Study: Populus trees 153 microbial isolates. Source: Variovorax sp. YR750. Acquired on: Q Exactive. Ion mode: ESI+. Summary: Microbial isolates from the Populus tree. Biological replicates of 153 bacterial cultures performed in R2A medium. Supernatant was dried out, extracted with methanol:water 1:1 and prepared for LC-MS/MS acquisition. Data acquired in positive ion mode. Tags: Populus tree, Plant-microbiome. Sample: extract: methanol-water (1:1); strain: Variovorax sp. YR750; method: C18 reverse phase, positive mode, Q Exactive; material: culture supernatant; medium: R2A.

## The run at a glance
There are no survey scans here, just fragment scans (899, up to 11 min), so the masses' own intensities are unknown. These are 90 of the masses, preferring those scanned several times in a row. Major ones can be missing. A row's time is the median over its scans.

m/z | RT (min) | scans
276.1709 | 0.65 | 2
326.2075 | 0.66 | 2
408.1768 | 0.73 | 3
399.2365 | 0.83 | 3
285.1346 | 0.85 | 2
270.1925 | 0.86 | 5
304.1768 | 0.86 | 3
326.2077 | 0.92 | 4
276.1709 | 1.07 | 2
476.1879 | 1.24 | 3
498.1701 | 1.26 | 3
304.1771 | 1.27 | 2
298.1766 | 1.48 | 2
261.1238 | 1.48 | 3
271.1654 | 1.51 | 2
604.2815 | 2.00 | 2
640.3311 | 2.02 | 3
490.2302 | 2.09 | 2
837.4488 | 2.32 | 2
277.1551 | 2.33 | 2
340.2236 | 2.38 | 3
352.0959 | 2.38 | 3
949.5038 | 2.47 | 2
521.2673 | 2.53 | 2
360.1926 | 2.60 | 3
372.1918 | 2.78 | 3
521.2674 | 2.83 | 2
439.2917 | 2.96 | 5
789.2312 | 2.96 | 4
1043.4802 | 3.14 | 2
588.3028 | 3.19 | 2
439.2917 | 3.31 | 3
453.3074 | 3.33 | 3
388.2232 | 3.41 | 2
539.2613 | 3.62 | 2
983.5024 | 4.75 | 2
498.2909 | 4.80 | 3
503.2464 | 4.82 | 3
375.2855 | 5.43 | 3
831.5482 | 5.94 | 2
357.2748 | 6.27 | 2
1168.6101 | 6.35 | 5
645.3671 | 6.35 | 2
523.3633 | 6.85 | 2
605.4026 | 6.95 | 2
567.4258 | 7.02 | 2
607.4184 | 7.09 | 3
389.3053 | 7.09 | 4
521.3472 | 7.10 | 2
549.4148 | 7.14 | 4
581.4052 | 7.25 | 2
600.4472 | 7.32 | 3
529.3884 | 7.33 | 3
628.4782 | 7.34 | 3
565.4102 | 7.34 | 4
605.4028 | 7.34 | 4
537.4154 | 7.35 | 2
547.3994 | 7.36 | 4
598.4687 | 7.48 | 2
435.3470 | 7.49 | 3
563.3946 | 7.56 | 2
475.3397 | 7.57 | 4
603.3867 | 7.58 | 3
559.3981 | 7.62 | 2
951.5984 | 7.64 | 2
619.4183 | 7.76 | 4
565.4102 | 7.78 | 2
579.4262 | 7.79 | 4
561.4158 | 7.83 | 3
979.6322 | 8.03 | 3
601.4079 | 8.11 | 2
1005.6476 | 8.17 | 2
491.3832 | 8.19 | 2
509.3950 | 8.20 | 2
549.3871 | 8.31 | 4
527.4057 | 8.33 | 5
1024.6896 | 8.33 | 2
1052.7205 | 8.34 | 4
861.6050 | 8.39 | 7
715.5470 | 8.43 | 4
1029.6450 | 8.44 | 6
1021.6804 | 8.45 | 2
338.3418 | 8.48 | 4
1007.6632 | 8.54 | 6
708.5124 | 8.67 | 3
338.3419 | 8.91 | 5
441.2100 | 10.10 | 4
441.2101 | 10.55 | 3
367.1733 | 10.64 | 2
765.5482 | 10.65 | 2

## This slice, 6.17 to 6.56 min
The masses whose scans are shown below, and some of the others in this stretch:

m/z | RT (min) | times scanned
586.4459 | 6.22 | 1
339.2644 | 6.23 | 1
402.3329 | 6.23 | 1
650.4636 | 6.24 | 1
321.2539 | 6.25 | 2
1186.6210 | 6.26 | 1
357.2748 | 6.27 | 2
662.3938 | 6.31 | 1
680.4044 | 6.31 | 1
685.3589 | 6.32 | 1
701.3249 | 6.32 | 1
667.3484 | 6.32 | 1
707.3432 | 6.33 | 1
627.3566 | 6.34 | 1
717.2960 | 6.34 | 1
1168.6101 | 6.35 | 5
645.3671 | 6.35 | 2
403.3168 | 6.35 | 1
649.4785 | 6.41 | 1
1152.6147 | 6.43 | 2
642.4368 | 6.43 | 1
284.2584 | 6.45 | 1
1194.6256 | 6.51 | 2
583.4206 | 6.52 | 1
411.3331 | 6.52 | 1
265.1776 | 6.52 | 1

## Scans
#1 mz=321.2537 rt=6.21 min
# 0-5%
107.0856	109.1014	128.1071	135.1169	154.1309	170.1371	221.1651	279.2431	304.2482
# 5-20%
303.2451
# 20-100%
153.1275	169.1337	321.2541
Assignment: Peaks explained: 169.1337 C9H17N2O+, 153.1275 C10H17O+, 135.1169 C10H15+. Composition C19H33N2O2+; not identified further.

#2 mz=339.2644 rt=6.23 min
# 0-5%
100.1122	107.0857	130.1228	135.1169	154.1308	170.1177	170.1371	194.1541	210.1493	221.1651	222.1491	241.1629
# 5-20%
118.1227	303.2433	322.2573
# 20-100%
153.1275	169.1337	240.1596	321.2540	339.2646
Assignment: Peaks explained: 321.2540 C19H33N2O2+, 240.1596 C13H22NO3+, 169.1337 C9H17N2O+, 153.1275 C10H17O+. Composition C19H35N2O3+; not identified further.

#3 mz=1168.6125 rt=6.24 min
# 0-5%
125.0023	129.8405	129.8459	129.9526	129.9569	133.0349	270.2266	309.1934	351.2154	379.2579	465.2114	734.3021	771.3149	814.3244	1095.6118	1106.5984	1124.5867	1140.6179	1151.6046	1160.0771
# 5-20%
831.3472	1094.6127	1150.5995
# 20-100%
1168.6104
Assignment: Mass differences fit H2O to 1150.5995, CO to 1140.6179, C2H2O3 to 1094.6127. Fragment formulas: 1150.5995 C52H84N11O18+, 1140.6179 C51H86N11O18+, 1124.5867 C50H82N11O18+, 1094.6127 C50H84N11O16+, 831.3472 C32H51N10O16+. Tentatively Tripropeptin D, CC(C)CCCCCCCCCCC1CC(=O)NC(C(C)O)C(=O)N2CCCC2C(=O)N2CCCC2C(=O)NC(CCCN=C(N)N)C(=O)NC(C(O)C(=O)O)C(=O)NC(CO)C(=O)N2CCC(O)C2C(=O)NC(C(O)C(=O)O)C(=O)O1 or a related isomer (C52H85N11O19, [M+H]+). Likely class: Peptidomimetics.
Structure candidates for C52H85N11O19 [M+H]+, most likely first:
Tripropeptin D, CC(C)CCCCCCCCCCC1CC(=O)NC(C(C)O)C(=O)N2CCCC2C(=O)N2CCCC2C(=O)NC(CCCN=C(N)N)C(=O)NC(C(O)C(=O)O)C(=O)NC(CO)C(=O)N2CCC(O)C2C(=O)NC(C(O)C(=O)O)C(=O)O1, p=35%
none of these, p=65%

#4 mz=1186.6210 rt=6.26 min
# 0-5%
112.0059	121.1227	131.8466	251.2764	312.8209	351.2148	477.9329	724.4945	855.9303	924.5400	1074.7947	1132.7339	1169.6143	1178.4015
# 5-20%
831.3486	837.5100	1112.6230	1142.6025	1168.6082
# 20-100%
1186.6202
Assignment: Mass differences fit H2O to 1168.6082, C2H2O3 to 1112.6230. Tentative composition C52H88N11O20+. This ion alone may not settle the call.

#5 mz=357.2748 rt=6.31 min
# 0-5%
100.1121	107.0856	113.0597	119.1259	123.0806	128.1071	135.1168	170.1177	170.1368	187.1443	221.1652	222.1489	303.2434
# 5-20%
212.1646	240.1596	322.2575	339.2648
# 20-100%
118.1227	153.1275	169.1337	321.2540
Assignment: Mass differences fit 2 H2O to 321.2540. Fragment formulas: 321.2540 C19H33N2O2+, 169.1337 C9H17N2O+, 118.1227 C6H16NO+. [M+H]+ of C19H36N2O4; best candidate, uncertain: CCCCCCCC=CC(=O)NC(CO)C(=O)NC(CO)CC(C)C. Likely class: Carboxylic acids and derivatives.
Structure candidates for C19H36N2O4 [M+H]+, most likely first:
CCCCCCCC=CC(=O)NC(CO)C(=O)NC(CO)CC(C)C, p=63%
none of these, p=37%

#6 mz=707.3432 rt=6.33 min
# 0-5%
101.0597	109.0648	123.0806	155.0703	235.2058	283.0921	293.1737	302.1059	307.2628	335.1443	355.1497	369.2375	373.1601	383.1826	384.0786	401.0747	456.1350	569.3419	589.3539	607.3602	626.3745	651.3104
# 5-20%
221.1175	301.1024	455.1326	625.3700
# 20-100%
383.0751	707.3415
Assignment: Candidate ion formulas, none certain: C32H55N2O13S+, score 0.26. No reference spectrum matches.

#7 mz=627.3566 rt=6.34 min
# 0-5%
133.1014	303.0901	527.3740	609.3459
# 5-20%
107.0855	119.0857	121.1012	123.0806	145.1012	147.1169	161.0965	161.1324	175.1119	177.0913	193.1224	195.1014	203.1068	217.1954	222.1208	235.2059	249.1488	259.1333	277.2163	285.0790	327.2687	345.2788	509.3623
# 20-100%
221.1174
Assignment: Small ions: 161.1324 C12H17+, 147.1169 C11H15+, 145.1012 C11H13+, 121.1012 C9H13+, 107.0855 C8H11+. Candidate ion formulas, none certain: C35H52N2O6P+, score 0.13. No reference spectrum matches.

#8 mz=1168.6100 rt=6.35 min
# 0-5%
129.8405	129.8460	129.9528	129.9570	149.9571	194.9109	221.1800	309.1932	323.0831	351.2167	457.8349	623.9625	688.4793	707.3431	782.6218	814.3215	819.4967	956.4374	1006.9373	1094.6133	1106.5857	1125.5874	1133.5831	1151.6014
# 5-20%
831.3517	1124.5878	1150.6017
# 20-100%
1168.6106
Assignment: Mass differences fit H2O to 1150.6017, C2H2O3 to 1094.6133. Assigned product ions: 1150.6017 C52H84N11O18+, 1124.5878 C50H82N11O18+, 1094.6133 C50H84N11O16+, 309.1932 C15H25N4O3+. Tentatively Tripropeptin D, CC(C)CCCCCCCCCCC1CC(=O)NC(C(C)O)C(=O)N2CCCC2C(=O)N2CCCC2C(=O)NC(CCCN=C(N)N)C(=O)NC(C(O)C(=O)O)C(=O)NC(CO)C(=O)N2CCC(O)C2C(=O)NC(C(O)C(=O)O)C(=O)O1 or a related isomer (C52H85N11O19, [M+H]+). Likely class: Peptidomimetics.
Structure candidates for C52H85N11O19 [M+H]+, most likely first:
Tripropeptin D, CC(C)CCCCCCCCCCC1CC(=O)NC(C(C)O)C(=O)N2CCCC2C(=O)N2CCCC2C(=O)NC(CCCN=C(N)N)C(=O)NC(C(O)C(=O)O)C(=O)NC(CO)C(=O)N2CCC(O)C2C(=O)NC(C(O)C(=O)O)C(=O)O1, p=35%
none of these, p=65%

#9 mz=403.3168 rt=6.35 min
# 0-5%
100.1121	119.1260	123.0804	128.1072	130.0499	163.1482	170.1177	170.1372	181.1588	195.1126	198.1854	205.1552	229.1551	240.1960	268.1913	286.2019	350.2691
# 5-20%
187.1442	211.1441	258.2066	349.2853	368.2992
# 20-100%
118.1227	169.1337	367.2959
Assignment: Fragments: 367.2959 C21H39N2O3+, 118.1227 C6H16NO+. Likely formula C21H42N2O5 ([M+H]+, ion C21H43N2O5+).
Structure candidates for C21H42N2O5 [M+H]+, most likely first:
CCCCCCCCCC(O)CC(=O)NC(CO)C(=O)NC(CO)CC(C)C (in silico), p=15%
none of these, p=85%

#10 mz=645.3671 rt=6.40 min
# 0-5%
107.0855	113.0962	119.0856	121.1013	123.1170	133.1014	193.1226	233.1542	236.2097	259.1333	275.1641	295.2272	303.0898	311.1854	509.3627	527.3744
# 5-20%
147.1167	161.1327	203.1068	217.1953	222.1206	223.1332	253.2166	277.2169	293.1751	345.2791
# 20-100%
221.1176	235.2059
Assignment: Small ions: 161.1327 C12H17+, 147.1167 C11H15+. No confident formula. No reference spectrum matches.

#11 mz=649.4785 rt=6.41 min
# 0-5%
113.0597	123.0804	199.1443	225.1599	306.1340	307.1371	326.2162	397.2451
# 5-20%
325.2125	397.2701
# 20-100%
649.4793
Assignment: Small ions: 123.0804 C8H11O+. Candidate ion formulas, none certain: C37H65N2O7+, score 0.37. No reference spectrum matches.

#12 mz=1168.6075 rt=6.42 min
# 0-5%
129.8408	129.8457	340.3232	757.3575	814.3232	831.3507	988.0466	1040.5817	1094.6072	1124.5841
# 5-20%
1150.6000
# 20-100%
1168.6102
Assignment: Mass differences fit H2O to 1150.6000, C2H2O3 to 1094.6072. Assigned ions: 1150.6000 C52H84N11O18+, 1124.5841 C50H82N11O18+. Tentatively Tripropeptin D, CC(C)CCCCCCCCCCC1CC(=O)NC(C(C)O)C(=O)N2CCCC2C(=O)N2CCCC2C(=O)NC(CCCN=C(N)N)C(=O)NC(C(O)C(=O)O)C(=O)NC(CO)C(=O)N2CCC(O)C2C(=O)NC(C(O)C(=O)O)C(=O)O1 or a related isomer (C52H85N11O19, [M+H]+).
Structure candidates for C52H85N11O19 [M+H]+, most likely first:
Tripropeptin D, CC(C)CCCCCCCCCCC1CC(=O)NC(C(C)O)C(=O)N2CCCC2C(=O)N2CCCC2C(=O)NC(CCCN=C(N)N)C(=O)NC(C(O)C(=O)O)C(=O)NC(CO)C(=O)N2CCC(O)C2C(=O)NC(C(O)C(=O)O)C(=O)O1, p=35%
none of these, p=65%

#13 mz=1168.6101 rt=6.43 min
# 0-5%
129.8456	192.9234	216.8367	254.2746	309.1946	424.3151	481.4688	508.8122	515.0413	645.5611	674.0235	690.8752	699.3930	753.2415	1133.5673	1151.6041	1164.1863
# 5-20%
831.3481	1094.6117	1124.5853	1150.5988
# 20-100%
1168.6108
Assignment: Mass differences fit H2O to 1150.5988, C2H2O3 to 1094.6117. Fragment formulas: 1150.5988 C52H84N11O18+, 1124.5853 C50H82N11O18+, 1094.6117 C50H84N11O16+. Likely Tripropeptin D, CC(C)CCCCCCCCCCC1CC(=O)NC(C(C)O)C(=O)N2CCCC2C(=O)N2CCCC2C(=O)NC(CCCN=C(N)N)C(=O)NC(C(O)C(=O)O)C(=O)NC(CO)C(=O)N2CCC(O)C2C(=O)NC(C(O)C(=O)O)C(=O)O1 or a close isomer (C52H85N11O19, [M+H]+).

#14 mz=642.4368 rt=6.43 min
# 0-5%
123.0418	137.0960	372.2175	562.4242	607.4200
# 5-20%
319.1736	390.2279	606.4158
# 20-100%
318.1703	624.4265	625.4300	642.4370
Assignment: Mass differences fit H2O to 624.4265, 2 H2O to 606.4158. Fragments: 624.4265 C38H58NO6+, 606.4158 C38H56NO5+, 390.2279 C22H32NO5+, 318.1703 C18H24NO4+. Tentative composition C38H60NO7+.

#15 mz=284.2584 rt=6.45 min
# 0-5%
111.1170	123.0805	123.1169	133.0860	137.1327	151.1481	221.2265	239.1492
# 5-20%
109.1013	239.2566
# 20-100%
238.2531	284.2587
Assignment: Assigned ions: 238.2531 C16H32N+, 109.1013 C8H13+. Likely formula C17H33NO2 ([M+H]+, ion C17H34NO2+).
Structure candidates for C17H33NO2 [M+H]+, most likely first:
CCCCCCCCCCCC1CCCC(C(=O)O)N1 (in silico), p=9%
CCCCCCC=CCCCCCCCC(N)C(=O)O (in silico), p=8%
5-dodecylpyrrolidine-2-carboxylic acid, CCCCCCCCCCCCC1CCC(C(=O)O)N1, p=8%
none of these, p=75%

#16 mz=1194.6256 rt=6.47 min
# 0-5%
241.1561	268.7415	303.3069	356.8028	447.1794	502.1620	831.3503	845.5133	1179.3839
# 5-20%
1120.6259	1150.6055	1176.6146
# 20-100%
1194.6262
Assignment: Mass differences fit H2O to 1176.6146, C2H2O3 to 1120.6259. No confident formula. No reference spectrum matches.

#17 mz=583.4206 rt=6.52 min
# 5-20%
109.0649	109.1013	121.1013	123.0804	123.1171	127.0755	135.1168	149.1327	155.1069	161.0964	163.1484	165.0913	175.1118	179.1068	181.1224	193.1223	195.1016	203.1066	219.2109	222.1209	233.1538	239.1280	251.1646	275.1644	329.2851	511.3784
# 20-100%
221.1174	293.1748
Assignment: Candidate ion formulas, none certain: C33H59O8+, score 0.84. If right, neutral C33H58O8, [M+H]+. If C33H59O8+: fragments: 293.1748 C17H25O4+, 239.1280 C13H19O4+, 221.1174 C13H17O3+, 203.1066 C13H15O2+, 163.1484 C12H19+, 127.0755 C7H11O2+. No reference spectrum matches.

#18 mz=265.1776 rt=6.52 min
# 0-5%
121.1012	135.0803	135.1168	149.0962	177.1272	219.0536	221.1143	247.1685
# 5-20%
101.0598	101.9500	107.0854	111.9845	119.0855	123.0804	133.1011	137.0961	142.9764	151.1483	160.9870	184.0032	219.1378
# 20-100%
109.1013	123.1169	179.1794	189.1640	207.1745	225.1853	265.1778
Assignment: Small ions: 151.1483 C11H19+, 123.1169 C9H15+, 109.1013 C8H13+, 101.0598 C5H9O2+. Candidate ion formulas, none certain: C14H26NaO3+, score 0.15. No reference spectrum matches.

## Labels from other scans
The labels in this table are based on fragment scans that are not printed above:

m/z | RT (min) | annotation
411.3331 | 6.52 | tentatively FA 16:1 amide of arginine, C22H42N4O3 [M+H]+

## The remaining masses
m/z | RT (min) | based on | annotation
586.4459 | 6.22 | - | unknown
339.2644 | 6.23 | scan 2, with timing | probably [M+H-H2O]+ of the molecule that gives 357.2748 (tentatively CCCCCCCC=CC(=O)NC(CO)C(=O)NC(CO)CC(C)C)
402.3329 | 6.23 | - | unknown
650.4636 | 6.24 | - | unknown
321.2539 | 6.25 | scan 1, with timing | probably [M+H-2H2O]+ of the molecule that gives 357.2748 (tentatively CCCCCCCC=CC(=O)NC(CO)C(=O)NC(CO)CC(C)C)
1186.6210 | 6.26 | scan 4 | tentatively C52H88N11O20+
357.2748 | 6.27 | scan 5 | tentatively CCCCCCCC=CC(=O)NC(CO)C(=O)NC(CO)CC(C)C, C19H36N2O4 [M+H]+
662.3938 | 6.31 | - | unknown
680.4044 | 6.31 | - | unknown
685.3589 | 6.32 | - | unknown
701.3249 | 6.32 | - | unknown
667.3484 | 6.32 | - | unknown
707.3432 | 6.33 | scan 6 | unknown
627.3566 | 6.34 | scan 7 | unknown
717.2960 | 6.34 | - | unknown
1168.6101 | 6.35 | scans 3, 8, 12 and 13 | likely Tripropeptin D or an isomer, C52H85N11O19 [M+H]+
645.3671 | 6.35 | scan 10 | unknown
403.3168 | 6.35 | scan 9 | probably C21H42N2O5 [M+H]+
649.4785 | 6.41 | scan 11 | unknown
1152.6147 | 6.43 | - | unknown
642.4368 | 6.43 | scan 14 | tentatively C38H60NO7+
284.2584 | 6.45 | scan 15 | probably C17H33NO2 [M+H]+
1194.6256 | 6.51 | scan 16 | unknown
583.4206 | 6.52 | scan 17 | unknown
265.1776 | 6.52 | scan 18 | unknown

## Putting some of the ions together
- At 6.27 min, 3 masses probably come from one molecule, tentatively CCCCCCCC=CC(=O)NC(CO)C(=O)NC(CO)CC(C)C (C19H36N2O4): 357.2748 [M+H]+, 339.2644 [M+H-H2O]+ and 321.2539 [M+H-2H2O]+.